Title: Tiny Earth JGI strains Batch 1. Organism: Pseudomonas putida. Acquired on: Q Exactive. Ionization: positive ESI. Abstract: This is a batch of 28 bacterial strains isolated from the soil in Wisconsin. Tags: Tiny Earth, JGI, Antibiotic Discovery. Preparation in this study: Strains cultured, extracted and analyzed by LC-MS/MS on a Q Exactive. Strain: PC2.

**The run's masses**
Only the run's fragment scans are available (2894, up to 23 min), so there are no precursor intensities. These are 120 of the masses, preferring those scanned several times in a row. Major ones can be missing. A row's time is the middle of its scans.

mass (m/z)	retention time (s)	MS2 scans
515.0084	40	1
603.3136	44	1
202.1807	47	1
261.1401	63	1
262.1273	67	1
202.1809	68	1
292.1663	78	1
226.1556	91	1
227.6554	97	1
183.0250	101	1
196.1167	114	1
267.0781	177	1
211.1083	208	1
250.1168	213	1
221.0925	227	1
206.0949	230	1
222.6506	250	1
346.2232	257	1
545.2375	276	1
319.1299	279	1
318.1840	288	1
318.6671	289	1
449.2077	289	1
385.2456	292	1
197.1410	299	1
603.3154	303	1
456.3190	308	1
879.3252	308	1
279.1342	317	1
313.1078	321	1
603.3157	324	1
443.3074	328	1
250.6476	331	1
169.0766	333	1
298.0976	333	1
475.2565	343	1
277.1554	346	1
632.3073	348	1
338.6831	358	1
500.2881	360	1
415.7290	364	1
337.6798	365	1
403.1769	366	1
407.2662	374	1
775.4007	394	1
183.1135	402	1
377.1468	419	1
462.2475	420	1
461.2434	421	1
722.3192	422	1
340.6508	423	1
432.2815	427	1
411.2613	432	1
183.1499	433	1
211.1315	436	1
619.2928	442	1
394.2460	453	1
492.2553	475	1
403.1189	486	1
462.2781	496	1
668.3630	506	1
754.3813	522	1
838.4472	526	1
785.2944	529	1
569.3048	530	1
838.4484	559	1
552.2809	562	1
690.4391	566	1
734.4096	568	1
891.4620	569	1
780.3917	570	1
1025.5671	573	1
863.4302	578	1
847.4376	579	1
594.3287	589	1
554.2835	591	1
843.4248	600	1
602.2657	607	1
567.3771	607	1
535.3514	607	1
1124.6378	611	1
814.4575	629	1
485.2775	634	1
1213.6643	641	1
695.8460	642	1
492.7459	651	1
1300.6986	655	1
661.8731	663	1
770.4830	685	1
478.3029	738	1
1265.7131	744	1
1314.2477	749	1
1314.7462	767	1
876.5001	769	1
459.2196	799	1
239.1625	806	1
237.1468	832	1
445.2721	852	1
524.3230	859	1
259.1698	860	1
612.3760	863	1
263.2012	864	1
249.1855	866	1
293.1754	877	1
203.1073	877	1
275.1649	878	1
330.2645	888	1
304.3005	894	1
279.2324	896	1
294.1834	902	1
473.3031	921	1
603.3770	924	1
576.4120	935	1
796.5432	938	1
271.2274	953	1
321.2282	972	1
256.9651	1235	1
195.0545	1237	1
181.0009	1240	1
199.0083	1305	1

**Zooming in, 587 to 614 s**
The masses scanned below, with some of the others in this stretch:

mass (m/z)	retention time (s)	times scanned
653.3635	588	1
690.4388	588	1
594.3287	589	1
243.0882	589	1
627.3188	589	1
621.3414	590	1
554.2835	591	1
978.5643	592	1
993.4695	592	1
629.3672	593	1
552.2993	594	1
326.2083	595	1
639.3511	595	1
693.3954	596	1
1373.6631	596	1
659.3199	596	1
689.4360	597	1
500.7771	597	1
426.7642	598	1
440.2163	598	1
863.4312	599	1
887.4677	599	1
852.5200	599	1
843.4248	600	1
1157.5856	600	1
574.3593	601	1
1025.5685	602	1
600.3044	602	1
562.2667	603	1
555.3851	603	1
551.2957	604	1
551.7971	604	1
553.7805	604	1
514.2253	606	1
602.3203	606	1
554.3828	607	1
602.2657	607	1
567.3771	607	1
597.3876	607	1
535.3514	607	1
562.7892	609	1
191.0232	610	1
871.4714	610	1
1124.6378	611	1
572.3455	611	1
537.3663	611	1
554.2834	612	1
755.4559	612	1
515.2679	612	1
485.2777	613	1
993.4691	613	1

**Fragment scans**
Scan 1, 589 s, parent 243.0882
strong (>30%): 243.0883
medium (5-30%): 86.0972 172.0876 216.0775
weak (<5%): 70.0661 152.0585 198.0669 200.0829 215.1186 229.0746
lumichrome, Cc1cc2nc3[nH]c(=O)[nH]c(=O)c3nc2cc1C; C12H10N4O2, [M+H]+. No standard was run. (p = 0.91). Likely class: Pteridines and derivatives.
Fragment ions:
  m/z 243.0883 precursor
  m/z 216.0775 C11H10N3O2+ loss of HCN
  m/z 200.0829 C11H10N3O+ loss of HNCO
  m/z 198.0669 C11H8N3O+ loss of CH3NO
  m/z 172.0876 C10H10N3+ loss of C2HNO2
  m/z 152.0585 C7H8N2O2+•
Structure candidates for C12H10N4O2 [M+H]+, most likely first:
  lumichrome, Cc1cc2nc3[nH]c(=O)[nH]c(=O)c3nc2cc1C (0.91)
  other (0.09)

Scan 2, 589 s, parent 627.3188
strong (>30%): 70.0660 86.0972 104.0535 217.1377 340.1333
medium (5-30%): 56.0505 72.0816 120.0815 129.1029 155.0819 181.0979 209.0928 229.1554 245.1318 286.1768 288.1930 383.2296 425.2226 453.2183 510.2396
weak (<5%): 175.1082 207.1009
Ion C28H47N6O8S+, likely [M+H]+ of C28H46N6O8S; structure open. (p = 0.97). Likely class: Polypeptides.
Fragment ions:
  m/z 510.2396 C23H36N5O6S+ loss of C5H11NO2
  m/z 453.2183 C21H33N4O5S+ loss of C7H14N2O3
  m/z 383.2296 C18H31N4O5+
  m/z 288.1930 C13H26N3O4+
  m/z 286.1768 C13H24N3O4+
  m/z 245.1318 C11H21N2O2S+
  m/z 229.1554 C11H21N2O3+
  m/z 217.1377 C10H21N2OS+
  m/z 209.0928 C10H13N2O3+
  m/z 181.0979 C9H13N2O2+
  m/z 155.0819 C7H11N2O2+
  m/z 129.1029 C6H13N2O+
  m/z 120.0815 C8H10N+
  m/z 104.0535 C4H10NS+
  m/z 86.0972 C5H12N+
  m/z 72.0816 C4H10N+
  m/z 70.0660 C4H8N+
  m/z 56.0505 C3H6N+
Structure candidates for C28H46N6O8S [M+H]+, most likely first:
  CCC(C)C(NC(=O)C(CCSC)NC(=O)C1CCCN1C(=O)C1CCC(=O)N1)C(=O)NCC(=O)NC(C(=O)O)C(C)C (in silico) (0.18)
  other (0.82)

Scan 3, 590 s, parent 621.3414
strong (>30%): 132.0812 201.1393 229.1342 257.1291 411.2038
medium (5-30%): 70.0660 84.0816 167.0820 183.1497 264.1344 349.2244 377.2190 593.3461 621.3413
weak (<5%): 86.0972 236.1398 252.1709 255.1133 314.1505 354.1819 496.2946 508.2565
Ion C33H45N6O6+, likely [M+H]+ of C33H44N6O6; structure open. (p = 0.98). Likely class: Carboxylic acids and derivatives.
Fragment ions:
  m/z 621.3413 precursor
  m/z 593.3461 C32H45N6O5+ loss of CO
  m/z 508.2565 C27H34N5O5+ loss of C6H11NO
  m/z 411.2038 C22H27N4O4+
  m/z 377.2190 C19H29N4O4+
  m/z 354.1819 C20H24N3O3+
  m/z 349.2244 C18H29N4O3+
  m/z 314.1505 C17H20N3O3+
  m/z 264.1344 C13H18N3O3+
  m/z 257.1291 C15H17N2O2+
  m/z 229.1342 C14H17N2O+
  m/z 201.1393 C13H17N2+
  m/z 183.1497 C10H19N2O+
  m/z 167.0820 C8H11N2O2+
  m/z 132.0812 C9H10N+
  m/z 84.0816 C5H10N+
  m/z 70.0660 C4H8N+

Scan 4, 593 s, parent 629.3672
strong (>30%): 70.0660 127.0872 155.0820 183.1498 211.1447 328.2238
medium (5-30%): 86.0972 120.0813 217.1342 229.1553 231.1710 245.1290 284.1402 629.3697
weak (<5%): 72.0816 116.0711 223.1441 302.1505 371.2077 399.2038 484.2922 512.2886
Ion C32H49N6O7+, likely [M+H]+ of C32H48N6O7; structure open. (p = 0.98). Likely class: Polypeptides.
Fragment ions:
  m/z 629.3697 precursor
  m/z 512.2886 C27H38N5O5+ loss of C5H11NO2
  m/z 484.2922 C26H38N5O4+ loss of C6H11NO3
  m/z 328.2238 C16H30N3O4+
  m/z 302.1505 C16H20N3O3+
  m/z 284.1402 C16H18N3O2+
  m/z 245.1290 C14H17N2O2+
  m/z 231.1710 C11H23N2O3+
  m/z 229.1553 C11H21N2O3+
  m/z 217.1342 C13H17N2O+
  m/z 211.1447 C11H19N2O2+
  m/z 183.1498 C10H19N2O+
  m/z 155.0820 C7H11N2O2+
  m/z 127.0872 C6H11N2O+
  m/z 120.0813 C8H10N+
  m/z 86.0972 C5H12N+
  m/z 72.0816 C4H10N+
  m/z 70.0660 C4H8N+
Structure candidates for C32H48N6O7 [M+H]+, most likely first:
  CCC(C)C(NC(=O)C1CCCN1C(=O)C(Cc1ccccc1)NC(=O)C1CCCN1C(=O)CN)C(=O)NC(C(=O)O)C(C)C (0.44)
  CC(C)CC(NC(=O)C1CCCN1C(=O)C(Cc1ccccc1)NC(=O)C1CCCN1C(=O)CN)C(=O)NC(C(=O)O)C(C)C (in silico) (0.07)
  other (0.49)

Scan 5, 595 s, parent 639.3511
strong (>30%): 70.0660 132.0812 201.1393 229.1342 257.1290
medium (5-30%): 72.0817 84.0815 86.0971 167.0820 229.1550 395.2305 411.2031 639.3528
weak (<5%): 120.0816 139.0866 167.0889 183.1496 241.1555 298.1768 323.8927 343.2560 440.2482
Ion C33H47N6O7+, likely [M+H]+ of C33H46N6O7; structure open. (p = 0.95).
Fragment ions:
  m/z 639.3528 precursor
  m/z 411.2031 C22H27N4O4+
  m/z 395.2305 C19H31N4O5+
  m/z 257.1290 C15H17N2O2+
  m/z 229.1550 C11H21N2O3+
  m/z 229.1342 C14H17N2O+
  m/z 201.1393 C13H17N2+
  m/z 167.0820 C8H11N2O2+
  m/z 132.0812 C9H10N+
  m/z 86.0971 C5H12N+
  m/z 84.0815 C5H10N+
  m/z 72.0817 C4H10N+
  m/z 70.0660 C4H8N+

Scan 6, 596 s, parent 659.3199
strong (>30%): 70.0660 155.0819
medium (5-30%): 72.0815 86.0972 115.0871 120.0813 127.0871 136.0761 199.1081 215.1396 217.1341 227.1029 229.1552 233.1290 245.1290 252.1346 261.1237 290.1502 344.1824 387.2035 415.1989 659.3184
Ion C35H43N6O7+, likely [M+H]+ of C35H42N6O7; structure open. (p = 0.99). Likely class: Carboxylic acids and derivatives.
Fragment ions:
  m/z 659.3184 precursor
  m/z 415.1989 C21H27N4O5+
  m/z 387.2035 C20H27N4O4+
  m/z 344.1824 C15H26N3O6+
  m/z 290.1502 C15H20N3O3+
  m/z 261.1237 C14H17N2O3+
  m/z 252.1346 C12H18N3O3+
  m/z 245.1290 C14H17N2O2+
  m/z 233.1290 C13H17N2O2+
  m/z 229.1552 C11H21N2O3+
  m/z 227.1029 C10H15N2O4+
  m/z 217.1341 C13H17N2O+
  m/z 215.1396 C10H19N2O3+
  m/z 199.1081 C9H15N2O3+
  m/z 155.0819 C7H11N2O2+
  m/z 136.0761 C8H10NO+
  m/z 127.0871 C6H11N2O+
  m/z 120.0813 C8H10N+
  m/z 115.0871 C5H11N2O+
  m/z 86.0972 C5H12N+
  m/z 72.0815 C4H10N+
  m/z 70.0660 C4H8N+
Structure candidates for C35H42N6O7 [M+H]+, most likely first:
  O=C1NC(Cc2ccc(O)cc2)C(=O)N2CCCC2C(=O)NC(Cc2ccccc2)C(=O)N2CCCC2C(=O)NCC(=O)N2CCCC12 (in silico) (0.08)
  O=C1NC(Cc2ccccc2)C(=O)N2CCCC2C(=O)NC(Cc2ccc(O)cc2)C(=O)N2CCCC2C(=O)NCC(=O)N2CCCC12 (in silico) (0.03)
  other (0.89)

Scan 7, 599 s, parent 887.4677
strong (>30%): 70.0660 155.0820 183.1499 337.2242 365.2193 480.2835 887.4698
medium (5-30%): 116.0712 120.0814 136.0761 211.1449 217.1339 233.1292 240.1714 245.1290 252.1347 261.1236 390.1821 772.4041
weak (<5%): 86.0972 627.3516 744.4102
Ion C46H63N8O10+, likely [M+H]+ of C46H62N8O10; structure open. (p = 0.95). Likely class: Carboxylic acids and derivatives.
Fragment ions:
  m/z 887.4698 precursor
  m/z 772.4041 C41H54N7O8+ loss of C5H9NO2
  m/z 744.4102 C40H54N7O7+ loss of C6H9NO3
  m/z 627.3516 C32H47N6O7+
  m/z 390.1821 C23H24N3O3+
  m/z 261.1236 C14H17N2O3+
  m/z 252.1347 C12H18N3O3+
  m/z 245.1290 C14H17N2O2+
  m/z 240.1714 C12H22N3O2+
  m/z 233.1292 C13H17N2O2+
  m/z 217.1339 C13H17N2O+
  m/z 211.1449 C11H19N2O2+
  m/z 183.1499 C10H19N2O+
  m/z 155.0820 C7H11N2O2+
  m/z 136.0761 C8H10NO+
  m/z 120.0814 C8H10N+
  m/z 116.0712 C5H10NO2+
  m/z 70.0660 C4H8N+
Structure candidates for C46H62N8O10 [M+H]+, most likely first:
  CCC(C)C(NC(=O)C1CCCN1C(=O)CNC(=O)C1CCCN1C(=O)C(Cc1ccccc1)NC(=O)C1CCCN1C(=O)C(N)Cc1ccc(O)cc1)C(=O)N1CCCC1C(=O)O (0.49)
  CC(C)CC(NC(=O)C1CCCN1C(=O)CNC(=O)C1CCCN1C(=O)C(Cc1ccccc1)NC(=O)C1CCCN1C(=O)C(N)Cc1ccc(O)cc1)C(=O)N1CCCC1C(=O)O (in silico) (0.04)
  other (0.47)

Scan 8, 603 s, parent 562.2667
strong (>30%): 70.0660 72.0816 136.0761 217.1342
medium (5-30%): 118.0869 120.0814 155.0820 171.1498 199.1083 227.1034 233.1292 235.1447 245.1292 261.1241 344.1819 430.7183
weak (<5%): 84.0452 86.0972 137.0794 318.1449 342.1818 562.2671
Ion C30H36N5O6+, likely [M+H]+ of C30H35N5O6; structure open. (p = 0.98). Likely class: Carboxylic acids and derivatives.
Fragment ions:
  m/z 562.2671 precursor
  m/z 344.1819 C15H26N3O6+
  m/z 342.1818 C19H24N3O3+
  m/z 261.1241 C14H17N2O3+
  m/z 245.1292 C14H17N2O2+
  m/z 235.1447 C13H19N2O2+
  m/z 233.1292 C13H17N2O2+
  m/z 227.1034 C10H15N2O4+
  m/z 217.1342 C13H17N2O+
  m/z 199.1083 C9H15N2O3+
  m/z 171.1498 C9H19N2O+
  m/z 155.0820 C7H11N2O2+
  m/z 136.0761 C8H10NO+
  m/z 120.0814 C8H10N+
  m/z 118.0869 C5H12NO2+
  m/z 86.0972 C5H12N+
  m/z 72.0816 C4H10N+
  m/z 70.0660 C4H8N+

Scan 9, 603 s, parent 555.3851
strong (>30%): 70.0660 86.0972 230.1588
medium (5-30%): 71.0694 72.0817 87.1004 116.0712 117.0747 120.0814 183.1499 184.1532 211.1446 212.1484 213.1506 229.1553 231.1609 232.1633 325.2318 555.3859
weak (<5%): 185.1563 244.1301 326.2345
Small ions: 120.0814 C8H10N+, 116.0712 C5H10NO2+, 86.0972 C5H12N+. Often a marker: 86.0972 (leucine or isoleucine immonium); isomers are possible. No formula scored well. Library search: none.

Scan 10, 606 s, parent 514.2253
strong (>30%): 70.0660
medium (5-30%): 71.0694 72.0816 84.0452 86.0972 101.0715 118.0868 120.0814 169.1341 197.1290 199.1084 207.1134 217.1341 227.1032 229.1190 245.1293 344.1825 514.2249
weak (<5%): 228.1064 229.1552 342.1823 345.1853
Small ions: 169.1341 C9H17N2O+, 120.0814 C8H10N+, 118.0868 C5H12NO2+, 101.0715 C4H9N2O+, 86.0972 C5H12N+, 84.0452 C4H6NO+. Often a marker: 120.0814 (phenylalanine immonium); isomers are possible. No formula scored well. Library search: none.

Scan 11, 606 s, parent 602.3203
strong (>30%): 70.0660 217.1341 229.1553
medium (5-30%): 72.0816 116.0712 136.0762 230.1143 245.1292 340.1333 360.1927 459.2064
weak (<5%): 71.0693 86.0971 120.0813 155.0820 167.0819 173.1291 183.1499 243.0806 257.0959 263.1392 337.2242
Ion C30H44N5O8+, likely [M+H]+ of C30H43N5O8; structure open. (p = 0.98).
Fragment ions:
  m/z 360.1927 C19H26N3O4+
  m/z 245.1292 C14H17N2O2+
  m/z 230.1143 C9H16N3O4+
  m/z 229.1553 C11H21N2O3+
  m/z 217.1341 C13H17N2O+
  m/z 167.0819 C8H11N2O2+
  m/z 136.0762 C8H10NO+
  m/z 116.0712 C5H10NO2+
  m/z 72.0816 C4H10N+
  m/z 70.0660 C4H8N+

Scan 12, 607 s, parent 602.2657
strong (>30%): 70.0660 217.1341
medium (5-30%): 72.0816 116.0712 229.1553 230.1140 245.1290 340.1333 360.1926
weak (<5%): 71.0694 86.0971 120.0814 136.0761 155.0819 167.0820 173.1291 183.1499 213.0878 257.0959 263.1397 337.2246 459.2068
Ion C29H40N5O7S+, likely [M+H]+ of C29H39N5O7S; structure open. (p = 0.96). Likely class: Polypeptides.
Fragment ions:
  m/z 340.1333 C15H22N3O4S+
  m/z 245.1290 C14H17N2O2+
  m/z 230.1140 C9H16N3O4+
  m/z 229.1553 C11H21N2O3+
  m/z 217.1341 C13H17N2O+
  m/z 167.0820 C8H11N2O2+
  m/z 136.0761 C8H10NO+
  m/z 116.0712 C5H10NO2+
  m/z 72.0816 C4H10N+
  m/z 70.0660 C4H8N+
Structure candidates for C29H39N5O7S [M+H]+, most likely first:
  CSCCC(NC(=O)C1CCC(=O)N1)C(=O)N1CCCC1C(=O)NC(Cc1ccccc1)C(=O)N1CCCC1C(=O)O (in silico) (0.21)
  other (0.79)

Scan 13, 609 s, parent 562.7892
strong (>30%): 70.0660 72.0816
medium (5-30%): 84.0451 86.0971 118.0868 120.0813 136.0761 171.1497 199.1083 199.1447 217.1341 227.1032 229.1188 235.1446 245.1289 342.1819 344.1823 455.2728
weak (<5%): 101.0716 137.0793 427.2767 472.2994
Small ions: 171.1497 C9H19N2O+, 136.0761 C8H10NO+, 120.0813 C8H10N+, 118.0868 C5H12NO2+, 86.0971 C5H12N+, 84.0451 C4H6NO+. Often a marker: 136.0761 (tyrosine immonium), 120.0813 (phenylalanine immonium); isomers are possible. No formula scored well. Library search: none.

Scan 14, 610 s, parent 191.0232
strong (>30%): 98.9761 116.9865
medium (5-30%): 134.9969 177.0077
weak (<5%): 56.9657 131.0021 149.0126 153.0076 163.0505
Likely calcium adduct ion: CaC5H11O5+. (p = 0.88)

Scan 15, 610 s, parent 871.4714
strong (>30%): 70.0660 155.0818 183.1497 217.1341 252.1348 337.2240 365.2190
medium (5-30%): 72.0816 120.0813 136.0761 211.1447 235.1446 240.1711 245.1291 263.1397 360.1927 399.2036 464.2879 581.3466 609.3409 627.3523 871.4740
Ion formula probably C46H63N8O9+. This ion alone may not settle the call. (p = 0.50).
Fragment ions:
  m/z 871.4740 precursor
  m/z 627.3523 C32H47N6O7+
  m/z 609.3409 C32H45N6O6+
  m/z 360.1927 C19H26N3O4+
  m/z 263.1397 C14H19N2O3+
  m/z 252.1348 C12H18N3O3+
  m/z 245.1291 C14H17N2O2+
  m/z 240.1711 C12H22N3O2+
  m/z 235.1446 C13H19N2O2+
  m/z 217.1341 C13H17N2O+
  m/z 211.1447 C11H19N2O2+
  m/z 183.1497 C10H19N2O+
  m/z 155.0818 C7H11N2O2+
  m/z 136.0761 C8H10NO+
  m/z 120.0813 C8H10N+
  m/z 72.0816 C4H10N+
  m/z 70.0660 C4H8N+

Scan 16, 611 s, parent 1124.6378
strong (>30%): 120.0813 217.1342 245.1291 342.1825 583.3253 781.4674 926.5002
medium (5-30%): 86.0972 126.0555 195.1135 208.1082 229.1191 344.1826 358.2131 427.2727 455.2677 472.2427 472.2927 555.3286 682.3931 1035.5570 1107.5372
Small ions: 126.0555 C6H8NO2+, 120.0813 C8H10N+, 86.0972 C5H12N+. Often a marker: 120.0813 (phenylalanine immonium); isomers are possible. No formula scored well. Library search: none.

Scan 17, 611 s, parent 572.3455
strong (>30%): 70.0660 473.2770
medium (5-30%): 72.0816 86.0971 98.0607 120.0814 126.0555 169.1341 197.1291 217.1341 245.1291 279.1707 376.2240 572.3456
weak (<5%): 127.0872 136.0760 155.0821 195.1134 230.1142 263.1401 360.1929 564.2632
[M+H]+ of C30H45N5O6; a weak lead is CC(C)CC(NC(=O)C(Cc1ccccc1)NC(=O)C1CCCN1C(=O)C1CCCN1C(=O)C(N)C(C)C)C(=O)O or something close to it. (p = 0.50). Likely class: Polypeptides.
Fragment ions:
  m/z 572.3456 precursor
  m/z 473.2770 C25H37N4O5+ loss of C5H9NO
  m/z 376.2240 C20H30N3O4+ loss of C10H16N2O2
  m/z 279.1707 C15H23N2O3+
  m/z 245.1291 C14H17N2O2+
  m/z 217.1341 C13H17N2O+
  m/z 197.1291 C10H17N2O2+
  m/z 169.1341 C9H17N2O+
  m/z 136.0760 C8H10NO+
  m/z 126.0555 C6H8NO2+
  m/z 120.0814 C8H10N+
  m/z 98.0607 C5H8NO+
  m/z 86.0971 C5H12N+
  m/z 72.0816 C4H10N+
  m/z 70.0660 C4H8N+

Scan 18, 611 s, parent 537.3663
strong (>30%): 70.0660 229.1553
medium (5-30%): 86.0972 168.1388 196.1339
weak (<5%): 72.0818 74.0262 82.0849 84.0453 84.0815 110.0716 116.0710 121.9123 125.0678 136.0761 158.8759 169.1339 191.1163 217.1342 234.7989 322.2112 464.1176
Ion C28H49N4O6+, likely [M+H]+ of C28H48N4O6; structure open. (p = 0.87).
Fragment ions:
  m/z 229.1553 C11H21N2O3+
  m/z 196.1339 C11H18NO2+
  m/z 168.1388 C10H18NO+
  m/z 136.0761 C8H10NO+
  m/z 86.0972 C5H12N+
  m/z 72.0818 C4H10N+
  m/z 70.0660 C4H8N+

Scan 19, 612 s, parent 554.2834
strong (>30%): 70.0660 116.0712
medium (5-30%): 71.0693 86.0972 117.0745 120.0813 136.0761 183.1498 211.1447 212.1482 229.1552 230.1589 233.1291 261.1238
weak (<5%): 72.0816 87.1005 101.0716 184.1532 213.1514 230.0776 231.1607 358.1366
Small ions: 136.0761 C8H10NO+, 120.0813 C8H10N+, 116.0712 C5H10NO2+, 86.0972 C5H12N+. No formula scored well. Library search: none.

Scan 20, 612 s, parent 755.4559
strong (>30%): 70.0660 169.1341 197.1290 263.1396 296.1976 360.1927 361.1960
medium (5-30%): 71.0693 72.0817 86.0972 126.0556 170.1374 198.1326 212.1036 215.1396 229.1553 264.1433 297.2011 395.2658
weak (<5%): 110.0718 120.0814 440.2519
Small ions: 169.1341 C9H17N2O+, 126.0556 C6H8NO2+, 86.0972 C5H12N+. No formula scored well. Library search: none.

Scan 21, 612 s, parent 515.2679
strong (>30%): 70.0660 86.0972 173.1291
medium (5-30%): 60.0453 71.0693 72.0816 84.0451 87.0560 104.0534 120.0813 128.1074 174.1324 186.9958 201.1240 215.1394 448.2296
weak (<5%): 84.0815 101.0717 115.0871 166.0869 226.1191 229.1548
Small ions: 173.1291 C8H17N2O2+, 128.1074 C7H14NO+, 120.0813 C8H10N+, 87.0560 C3H7N2O+, 86.0972 C5H12N+, 84.0451 C4H6NO+. Often a marker: 86.0972 (leucine or isoleucine immonium); isomers are possible. No formula scored well. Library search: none.

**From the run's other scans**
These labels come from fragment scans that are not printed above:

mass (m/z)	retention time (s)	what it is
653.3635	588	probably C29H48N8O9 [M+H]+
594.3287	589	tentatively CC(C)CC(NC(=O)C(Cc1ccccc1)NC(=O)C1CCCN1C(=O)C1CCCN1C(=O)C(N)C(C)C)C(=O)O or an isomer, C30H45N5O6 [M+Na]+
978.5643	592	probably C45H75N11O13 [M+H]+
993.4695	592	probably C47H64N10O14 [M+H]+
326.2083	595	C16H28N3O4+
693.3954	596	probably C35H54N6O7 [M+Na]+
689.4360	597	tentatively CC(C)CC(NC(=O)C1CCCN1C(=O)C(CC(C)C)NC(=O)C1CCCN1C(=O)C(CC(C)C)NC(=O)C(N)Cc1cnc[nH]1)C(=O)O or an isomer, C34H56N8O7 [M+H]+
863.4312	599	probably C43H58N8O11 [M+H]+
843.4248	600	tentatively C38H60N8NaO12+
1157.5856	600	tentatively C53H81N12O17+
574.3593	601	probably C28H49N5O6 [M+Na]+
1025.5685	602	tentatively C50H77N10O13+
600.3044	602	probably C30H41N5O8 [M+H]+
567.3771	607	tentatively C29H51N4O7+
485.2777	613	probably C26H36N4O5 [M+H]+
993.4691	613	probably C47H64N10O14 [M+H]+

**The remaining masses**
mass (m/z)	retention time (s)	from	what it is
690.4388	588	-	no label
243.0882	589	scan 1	lumichrome, C12H10N4O2 [M+H]+
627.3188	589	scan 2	probably C28H46N6O8S [M+H]+
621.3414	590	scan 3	probably C33H44N6O6 [M+H]+
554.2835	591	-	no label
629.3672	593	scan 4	probably C32H48N6O7 [M+H]+
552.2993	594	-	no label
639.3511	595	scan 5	probably C33H46N6O7 [M+H]+
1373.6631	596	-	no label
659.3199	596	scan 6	probably C35H42N6O7 [M+H]+
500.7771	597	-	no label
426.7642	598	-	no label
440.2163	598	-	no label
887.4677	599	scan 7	probably C46H62N8O10 [M+H]+
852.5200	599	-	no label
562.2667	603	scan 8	probably C30H35N5O6 [M+H]+
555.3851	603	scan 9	no label
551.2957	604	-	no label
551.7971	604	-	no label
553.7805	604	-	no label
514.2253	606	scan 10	no label
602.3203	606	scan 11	probably C30H43N5O8 [M+H]+
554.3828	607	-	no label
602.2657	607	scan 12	probably C29H39N5O7S [M+H]+
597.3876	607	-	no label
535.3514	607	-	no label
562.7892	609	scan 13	no label
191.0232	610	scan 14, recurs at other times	probably a calcium adduct ion (perhaps background, or a peak's tail)
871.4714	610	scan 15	tentatively C46H63N8O9+
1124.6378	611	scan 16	no label
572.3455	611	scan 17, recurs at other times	tentatively CC(C)CC(NC(=O)C(Cc1ccccc1)NC(=O)C1CCCN1C(=O)C1CCCN1C(=O)C(N)C(C)C)C(=O)O or an isomer, C30H45N5O6 [M+H]+ (perhaps background, or a peak's tail)
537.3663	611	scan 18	probably C28H48N4O6 [M+H]+
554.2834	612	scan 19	no label
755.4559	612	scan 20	no label
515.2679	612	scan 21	no label